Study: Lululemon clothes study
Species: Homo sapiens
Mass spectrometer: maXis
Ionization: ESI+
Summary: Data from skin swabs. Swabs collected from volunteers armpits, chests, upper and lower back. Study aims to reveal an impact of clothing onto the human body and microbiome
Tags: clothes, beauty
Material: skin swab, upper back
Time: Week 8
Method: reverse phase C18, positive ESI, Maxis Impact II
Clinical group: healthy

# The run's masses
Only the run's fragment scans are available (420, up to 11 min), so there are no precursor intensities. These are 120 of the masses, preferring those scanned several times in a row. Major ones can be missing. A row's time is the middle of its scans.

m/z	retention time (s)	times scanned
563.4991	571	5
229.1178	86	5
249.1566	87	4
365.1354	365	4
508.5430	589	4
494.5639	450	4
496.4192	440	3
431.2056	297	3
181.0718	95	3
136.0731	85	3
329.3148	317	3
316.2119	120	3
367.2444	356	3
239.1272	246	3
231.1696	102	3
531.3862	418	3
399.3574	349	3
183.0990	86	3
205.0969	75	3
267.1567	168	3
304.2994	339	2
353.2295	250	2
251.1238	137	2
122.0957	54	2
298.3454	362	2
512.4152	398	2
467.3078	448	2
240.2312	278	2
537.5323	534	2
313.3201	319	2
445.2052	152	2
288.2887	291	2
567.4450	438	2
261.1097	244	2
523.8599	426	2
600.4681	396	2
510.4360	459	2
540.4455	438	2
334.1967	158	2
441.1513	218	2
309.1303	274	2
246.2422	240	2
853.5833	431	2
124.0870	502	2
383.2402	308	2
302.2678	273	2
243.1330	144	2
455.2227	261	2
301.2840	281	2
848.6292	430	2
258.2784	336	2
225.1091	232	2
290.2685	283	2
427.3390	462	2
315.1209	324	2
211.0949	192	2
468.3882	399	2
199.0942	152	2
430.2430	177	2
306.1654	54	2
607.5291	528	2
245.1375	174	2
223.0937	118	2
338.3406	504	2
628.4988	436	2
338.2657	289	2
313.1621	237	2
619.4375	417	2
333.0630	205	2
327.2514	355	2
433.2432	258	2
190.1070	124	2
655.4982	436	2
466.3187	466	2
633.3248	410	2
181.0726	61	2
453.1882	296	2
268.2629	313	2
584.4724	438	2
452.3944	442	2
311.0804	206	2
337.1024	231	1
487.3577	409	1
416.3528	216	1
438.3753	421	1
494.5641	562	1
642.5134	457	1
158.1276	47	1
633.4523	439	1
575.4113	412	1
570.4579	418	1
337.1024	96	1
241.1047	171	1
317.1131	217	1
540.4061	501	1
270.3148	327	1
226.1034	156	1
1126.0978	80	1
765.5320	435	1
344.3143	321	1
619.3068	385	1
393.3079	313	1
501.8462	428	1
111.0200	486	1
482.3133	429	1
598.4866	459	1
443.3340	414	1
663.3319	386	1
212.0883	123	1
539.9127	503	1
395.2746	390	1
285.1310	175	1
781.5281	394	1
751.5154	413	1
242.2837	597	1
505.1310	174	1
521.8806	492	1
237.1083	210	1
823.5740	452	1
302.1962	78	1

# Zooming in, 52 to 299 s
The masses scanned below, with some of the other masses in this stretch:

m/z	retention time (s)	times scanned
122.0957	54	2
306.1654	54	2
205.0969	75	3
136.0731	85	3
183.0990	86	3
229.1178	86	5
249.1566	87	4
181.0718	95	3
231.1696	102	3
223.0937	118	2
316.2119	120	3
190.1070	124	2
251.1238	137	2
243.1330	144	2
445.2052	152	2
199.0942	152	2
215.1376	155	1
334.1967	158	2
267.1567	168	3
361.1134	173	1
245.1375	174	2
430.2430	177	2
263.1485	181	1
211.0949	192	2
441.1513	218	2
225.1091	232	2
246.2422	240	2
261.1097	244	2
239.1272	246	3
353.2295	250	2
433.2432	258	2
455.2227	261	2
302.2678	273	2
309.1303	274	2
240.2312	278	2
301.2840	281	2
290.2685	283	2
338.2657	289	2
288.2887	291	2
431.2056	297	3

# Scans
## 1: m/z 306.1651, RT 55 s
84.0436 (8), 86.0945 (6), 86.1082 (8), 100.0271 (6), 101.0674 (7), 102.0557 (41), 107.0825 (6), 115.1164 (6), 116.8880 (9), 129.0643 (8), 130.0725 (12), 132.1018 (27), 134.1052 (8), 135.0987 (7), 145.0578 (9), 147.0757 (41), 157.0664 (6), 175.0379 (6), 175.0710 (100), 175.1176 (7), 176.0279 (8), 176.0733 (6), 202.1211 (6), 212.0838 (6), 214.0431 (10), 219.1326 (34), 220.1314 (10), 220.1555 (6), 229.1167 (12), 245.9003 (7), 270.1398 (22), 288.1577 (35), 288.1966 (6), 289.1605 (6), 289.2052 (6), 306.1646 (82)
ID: Ion C12H24N3O6+, likely [M+H]+ of C12H23N3O6; structure open. Likely class: Polypeptides.
Peak formulas, by exact mass: m/z 306.1646 C12H24N3O6+ precursor; m/z 288.1577 C12H22N3O5+; m/z 229.1167 C10H17N2O4+; m/z 220.1555 C10H22NO4+; m/z 219.1326 C9H19N2O4+; m/z 175.0710 C6H11N2O4+; m/z 157.0664 C11H9O+; m/z 147.0757 C5H11N2O3+; m/z 132.1018 C6H14NO2+; m/z 129.0643 C5H9N2O2+; m/z 107.0825 C3H11N2O2+; m/z 102.0557 C4H8NO2+; m/z 84.0436 C4H6NO+

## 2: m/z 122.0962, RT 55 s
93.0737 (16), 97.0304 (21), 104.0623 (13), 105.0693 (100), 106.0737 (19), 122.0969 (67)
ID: The ion is C8H12N+.
Peak formulas, by exact mass: m/z 122.0969 C8H12N+ precursor; m/z 105.0693 C8H9+

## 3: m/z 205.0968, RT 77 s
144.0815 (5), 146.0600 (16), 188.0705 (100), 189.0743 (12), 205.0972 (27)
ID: The ion is C11H13N2O2+. Likely class: Indoles and derivatives.
Peak formulas, by exact mass: m/z 205.0972 C11H13N2O2+ precursor; m/z 188.0705 C11H10NO2+; m/z 146.0600 C9H8NO+; m/z 144.0815 C10H10N+

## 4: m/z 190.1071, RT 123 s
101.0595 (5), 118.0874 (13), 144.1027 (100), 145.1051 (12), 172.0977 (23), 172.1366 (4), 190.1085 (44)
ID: The ion is C8H16NO4+. Likely class: Carboxylic acids and derivatives.
Peak formulas, by exact mass: m/z 190.1085 C8H16NO4+ precursor; m/z 172.0977 C8H14NO3+; m/z 144.1027 C7H14NO2+; m/z 118.0874 C5H12NO2+; m/z 101.0595 C5H9O2+

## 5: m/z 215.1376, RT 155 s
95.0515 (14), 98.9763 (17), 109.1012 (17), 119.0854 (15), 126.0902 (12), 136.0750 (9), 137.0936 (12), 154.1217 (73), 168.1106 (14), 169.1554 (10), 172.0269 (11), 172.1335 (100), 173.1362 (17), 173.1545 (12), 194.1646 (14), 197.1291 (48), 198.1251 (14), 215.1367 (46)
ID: Ion C10H19N2O3+, likely [M+H]+ of C10H18N2O3; structure open.
Structure candidates for C10H18N2O3 [M+H]+, most likely first: Dethiobiotin, CC1NC(=O)NC1CCCCCC(=O)O: 37%; 2-[1-[(carbamoylamino)methyl]cyclohexyl]acetic acid, NC(=O)NCC1(CC(=O)O)CCCCC1: 16%; something else: 47%
Peak formulas, by exact mass: m/z 215.1367 C10H19N2O3+ precursor; m/z 197.1291 C10H17N2O2+; m/z 172.1335 C9H18NO2+; m/z 154.1217 C9H16NO+; m/z 137.0936 C4H13N2O3+; m/z 136.0750 C8H10NO+; m/z 126.0902 C7H12NO+; m/z 119.0854 C9H11+; m/z 109.1012 C8H13+

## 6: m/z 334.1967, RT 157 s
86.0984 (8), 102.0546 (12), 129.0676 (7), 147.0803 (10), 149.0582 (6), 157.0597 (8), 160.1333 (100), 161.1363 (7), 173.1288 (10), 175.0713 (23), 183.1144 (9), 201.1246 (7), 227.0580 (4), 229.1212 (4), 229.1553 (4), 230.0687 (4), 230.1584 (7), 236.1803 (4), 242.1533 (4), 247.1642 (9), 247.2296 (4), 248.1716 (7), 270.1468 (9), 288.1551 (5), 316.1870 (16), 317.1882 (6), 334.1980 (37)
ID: Ion C14H28N3O6+, likely [M+H]+ of C14H27N3O6; structure open. Likely class: Polypeptides.
Structure candidates for C14H27N3O6 [M+H]+, most likely first: CCOC(=O)C(CC(C)C)NC(=O)C(CO)NC(=O)C(N)CO (in silico): 12%; something else: 88%
Peak formulas, by exact mass: m/z 334.1980 C14H28N3O6+ precursor; m/z 316.1870 C14H26N3O5+; m/z 288.1551 C12H22N3O5+; m/z 270.1468 C12H20N3O4+; m/z 247.1642 C11H23N2O4+; m/z 229.1553 C11H21N2O3+; m/z 201.1246 C9H17N2O3+; m/z 183.1144 C9H15N2O2+; m/z 175.0713 C6H11N2O4+; m/z 173.1288 C8H17N2O2+; m/z 160.1333 C8H18NO2+; m/z 157.0597 C6H9N2O3+; m/z 147.0803 C10H11O+; m/z 129.0676 C5H9N2O2+; m/z 102.0546 C4H8NO2+; m/z 86.0984 C5H12N+

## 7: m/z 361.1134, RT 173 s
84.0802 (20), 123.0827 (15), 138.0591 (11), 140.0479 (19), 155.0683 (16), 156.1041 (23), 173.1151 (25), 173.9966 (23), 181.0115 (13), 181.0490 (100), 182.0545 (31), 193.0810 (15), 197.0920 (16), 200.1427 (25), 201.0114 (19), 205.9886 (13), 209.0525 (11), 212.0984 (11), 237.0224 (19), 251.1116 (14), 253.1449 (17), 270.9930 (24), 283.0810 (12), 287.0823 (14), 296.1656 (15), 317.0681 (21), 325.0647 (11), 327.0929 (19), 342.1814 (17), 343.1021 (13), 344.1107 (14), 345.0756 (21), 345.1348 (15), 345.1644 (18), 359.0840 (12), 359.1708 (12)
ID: Level 4: C19H18F2N2OS | [M+H]+.
Peak formulas, by exact mass: m/z 327.0929 C18H16FN2OS+; m/z 200.1427 C14H18N+; m/z 140.0479 C10H6N+; m/z 84.0802 C5H10N+

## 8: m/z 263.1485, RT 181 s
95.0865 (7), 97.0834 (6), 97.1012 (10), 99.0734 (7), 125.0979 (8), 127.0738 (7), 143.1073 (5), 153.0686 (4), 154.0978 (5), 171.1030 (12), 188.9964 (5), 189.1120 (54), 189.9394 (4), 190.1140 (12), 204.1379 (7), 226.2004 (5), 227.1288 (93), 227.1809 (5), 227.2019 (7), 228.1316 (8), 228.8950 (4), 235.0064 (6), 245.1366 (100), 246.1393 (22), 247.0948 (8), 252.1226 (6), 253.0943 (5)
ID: Ion C12H23O6+, likely [M+H]+ of C12H22O6; structure open. Likely class: Hydroxy acids and derivatives.
Peak formulas, by exact mass: m/z 245.1366 C12H21O5+; m/z 227.1288 C12H19O4+; m/z 189.1120 C9H17O4+; m/z 171.1030 C9H15O3+; m/z 143.1073 C8H15O2+; m/z 127.0738 C7H11O2+; m/z 125.0979 C8H13O+; m/z 97.1012 C7H13+; m/z 95.0865 C7H11+

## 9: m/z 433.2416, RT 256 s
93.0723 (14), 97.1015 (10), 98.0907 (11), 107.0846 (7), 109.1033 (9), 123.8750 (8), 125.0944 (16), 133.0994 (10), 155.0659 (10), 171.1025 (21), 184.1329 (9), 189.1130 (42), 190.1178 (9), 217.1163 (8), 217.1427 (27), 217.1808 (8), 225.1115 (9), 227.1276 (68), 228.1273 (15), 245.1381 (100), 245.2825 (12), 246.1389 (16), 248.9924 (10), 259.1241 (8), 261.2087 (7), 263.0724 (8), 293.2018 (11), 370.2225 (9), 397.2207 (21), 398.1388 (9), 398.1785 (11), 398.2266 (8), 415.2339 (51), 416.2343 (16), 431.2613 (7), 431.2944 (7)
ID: Best ion formula, uncertain: C21H37O9+.
Peak formulas, by exact mass: m/z 415.2339 C21H35O8+; m/z 397.2207 C21H33O7+; m/z 261.2087 C14H29O4+; m/z 245.1381 C12H21O5+; m/z 227.1276 C12H19O4+; m/z 225.1115 C12H17O4+; m/z 217.1808 C12H25O3+; m/z 217.1427 C11H21O4+; m/z 189.1130 C9H17O4+; m/z 171.1025 C9H15O3+; m/z 133.0994 C10H13+; m/z 125.0944 C8H13O+; m/z 107.0846 C8H11+; m/z 97.1015 C7H13+

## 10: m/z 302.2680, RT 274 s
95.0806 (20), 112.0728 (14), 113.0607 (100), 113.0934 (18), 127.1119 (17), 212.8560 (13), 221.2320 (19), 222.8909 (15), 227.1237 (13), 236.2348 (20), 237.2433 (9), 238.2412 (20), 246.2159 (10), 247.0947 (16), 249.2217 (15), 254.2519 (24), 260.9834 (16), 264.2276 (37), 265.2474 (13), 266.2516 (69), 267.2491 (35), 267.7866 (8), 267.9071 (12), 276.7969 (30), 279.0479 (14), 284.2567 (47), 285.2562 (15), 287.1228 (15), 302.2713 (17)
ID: Best ion formula, uncertain: C17H36NO3+. Some main peaks are unassigned, so the spectrum may be mixed.

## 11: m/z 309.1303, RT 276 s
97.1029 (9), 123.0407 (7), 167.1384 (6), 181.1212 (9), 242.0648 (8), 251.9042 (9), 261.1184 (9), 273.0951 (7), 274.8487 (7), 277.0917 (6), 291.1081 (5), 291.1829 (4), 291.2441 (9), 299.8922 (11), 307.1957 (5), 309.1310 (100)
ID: Best ion formula, uncertain: C14H22NaO6+. This ion alone may not settle the call.

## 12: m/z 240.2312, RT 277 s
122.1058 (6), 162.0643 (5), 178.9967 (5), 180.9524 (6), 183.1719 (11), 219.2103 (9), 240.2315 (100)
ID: Best ion formula, uncertain: C15H30NO+. A better scan would help confirm this.

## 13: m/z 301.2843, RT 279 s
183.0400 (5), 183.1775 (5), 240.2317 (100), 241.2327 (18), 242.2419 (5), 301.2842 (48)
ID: Ion C17H37N2O2+, likely [M+H]+ of C17H36N2O2; structure open. A better scan would help confirm this.
Structure candidates for C17H36N2O2 [M+H]+, most likely first: lauramidopropyl dimethylamine oxide, CCCCCCCCCCCC(=O)NCCC[N+](C)(C)[O-]: 40%; something else: 60%
Peak formulas, by exact mass: m/z 301.2842 C17H37N2O2+ precursor; m/z 240.2317 C15H30NO+

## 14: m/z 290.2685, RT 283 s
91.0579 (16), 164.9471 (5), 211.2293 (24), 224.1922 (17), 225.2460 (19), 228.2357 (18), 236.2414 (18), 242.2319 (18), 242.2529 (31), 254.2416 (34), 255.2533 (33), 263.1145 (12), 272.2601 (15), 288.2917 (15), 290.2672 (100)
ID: Best ion formula, uncertain: C16H36NO3+. This ion alone may not settle the call.

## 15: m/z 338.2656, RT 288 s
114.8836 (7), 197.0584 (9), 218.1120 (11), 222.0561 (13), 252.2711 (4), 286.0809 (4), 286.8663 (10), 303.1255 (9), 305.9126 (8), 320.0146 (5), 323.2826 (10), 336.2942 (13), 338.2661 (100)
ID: The ion is C18H37NNaO3+. This ion alone may not settle the call.

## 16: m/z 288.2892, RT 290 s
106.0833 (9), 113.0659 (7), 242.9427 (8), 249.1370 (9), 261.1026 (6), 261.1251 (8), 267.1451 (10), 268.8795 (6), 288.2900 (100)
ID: Best ion formula, uncertain: C17H38NO2+. A better scan would help confirm this.

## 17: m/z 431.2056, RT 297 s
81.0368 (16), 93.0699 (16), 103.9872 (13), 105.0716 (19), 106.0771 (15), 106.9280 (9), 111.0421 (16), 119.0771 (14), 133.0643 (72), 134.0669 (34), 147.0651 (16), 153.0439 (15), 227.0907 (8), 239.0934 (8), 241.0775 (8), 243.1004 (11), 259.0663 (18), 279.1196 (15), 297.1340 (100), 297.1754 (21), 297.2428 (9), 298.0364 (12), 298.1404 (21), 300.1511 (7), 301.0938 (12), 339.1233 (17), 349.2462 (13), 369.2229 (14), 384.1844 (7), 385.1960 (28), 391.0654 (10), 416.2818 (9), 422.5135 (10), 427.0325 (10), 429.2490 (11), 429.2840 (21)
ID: Ion C24H31O7+, likely [M+H]+ of C24H30O7; structure open. A better scan would help confirm this.
Peak formulas, by exact mass: m/z 297.1340 C15H21O6+; m/z 279.1196 C15H19O5+; m/z 243.1004 C15H15O3+; m/z 239.0934 C12H15O5+; m/z 227.0907 C11H15O5+; m/z 147.0651 C6H11O4+; m/z 133.0643 C9H9O+; m/z 105.0716 C8H9+; m/z 93.0699 C7H9+

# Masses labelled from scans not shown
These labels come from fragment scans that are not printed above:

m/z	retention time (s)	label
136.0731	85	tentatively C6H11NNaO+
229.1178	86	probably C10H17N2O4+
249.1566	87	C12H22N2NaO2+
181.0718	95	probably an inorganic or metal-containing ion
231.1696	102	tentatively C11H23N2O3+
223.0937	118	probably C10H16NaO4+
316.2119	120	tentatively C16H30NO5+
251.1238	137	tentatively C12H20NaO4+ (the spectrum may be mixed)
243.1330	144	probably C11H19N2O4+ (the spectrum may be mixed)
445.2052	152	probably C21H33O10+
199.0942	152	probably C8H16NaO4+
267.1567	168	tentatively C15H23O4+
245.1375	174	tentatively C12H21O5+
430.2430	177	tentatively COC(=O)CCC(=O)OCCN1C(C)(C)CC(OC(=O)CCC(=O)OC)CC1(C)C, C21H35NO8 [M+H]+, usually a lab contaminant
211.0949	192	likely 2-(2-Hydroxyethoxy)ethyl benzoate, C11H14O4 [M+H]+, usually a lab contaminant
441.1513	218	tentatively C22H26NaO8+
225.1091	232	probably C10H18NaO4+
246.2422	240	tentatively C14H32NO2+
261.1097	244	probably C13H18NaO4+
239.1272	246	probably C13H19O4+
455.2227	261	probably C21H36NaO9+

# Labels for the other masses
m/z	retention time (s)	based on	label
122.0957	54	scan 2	C8H12N+
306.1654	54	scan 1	probably C12H23N3O6 [M+H]+
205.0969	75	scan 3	C11H13N2O2+
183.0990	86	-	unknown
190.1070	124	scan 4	C8H16NO4+
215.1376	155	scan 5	probably C10H18N2O3 [M+H]+
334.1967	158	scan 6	probably C14H27N3O6 [M+H]+
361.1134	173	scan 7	probably C19H18F2N2OS [M+H]+
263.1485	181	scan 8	probably C12H22O6 [M+H]+
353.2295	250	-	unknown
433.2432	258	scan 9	tentatively C21H37O9+
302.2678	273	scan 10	tentatively C17H36NO3+ (the spectrum may be mixed)
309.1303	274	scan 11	tentatively C14H22NaO6+
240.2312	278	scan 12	tentatively C15H30NO+
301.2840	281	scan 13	probably C17H36N2O2 [M+H]+
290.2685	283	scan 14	tentatively C16H36NO3+
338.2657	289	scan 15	probably C18H37NNaO3+
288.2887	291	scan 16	tentatively C17H38NO2+
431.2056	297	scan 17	probably C24H30O7 [M+H]+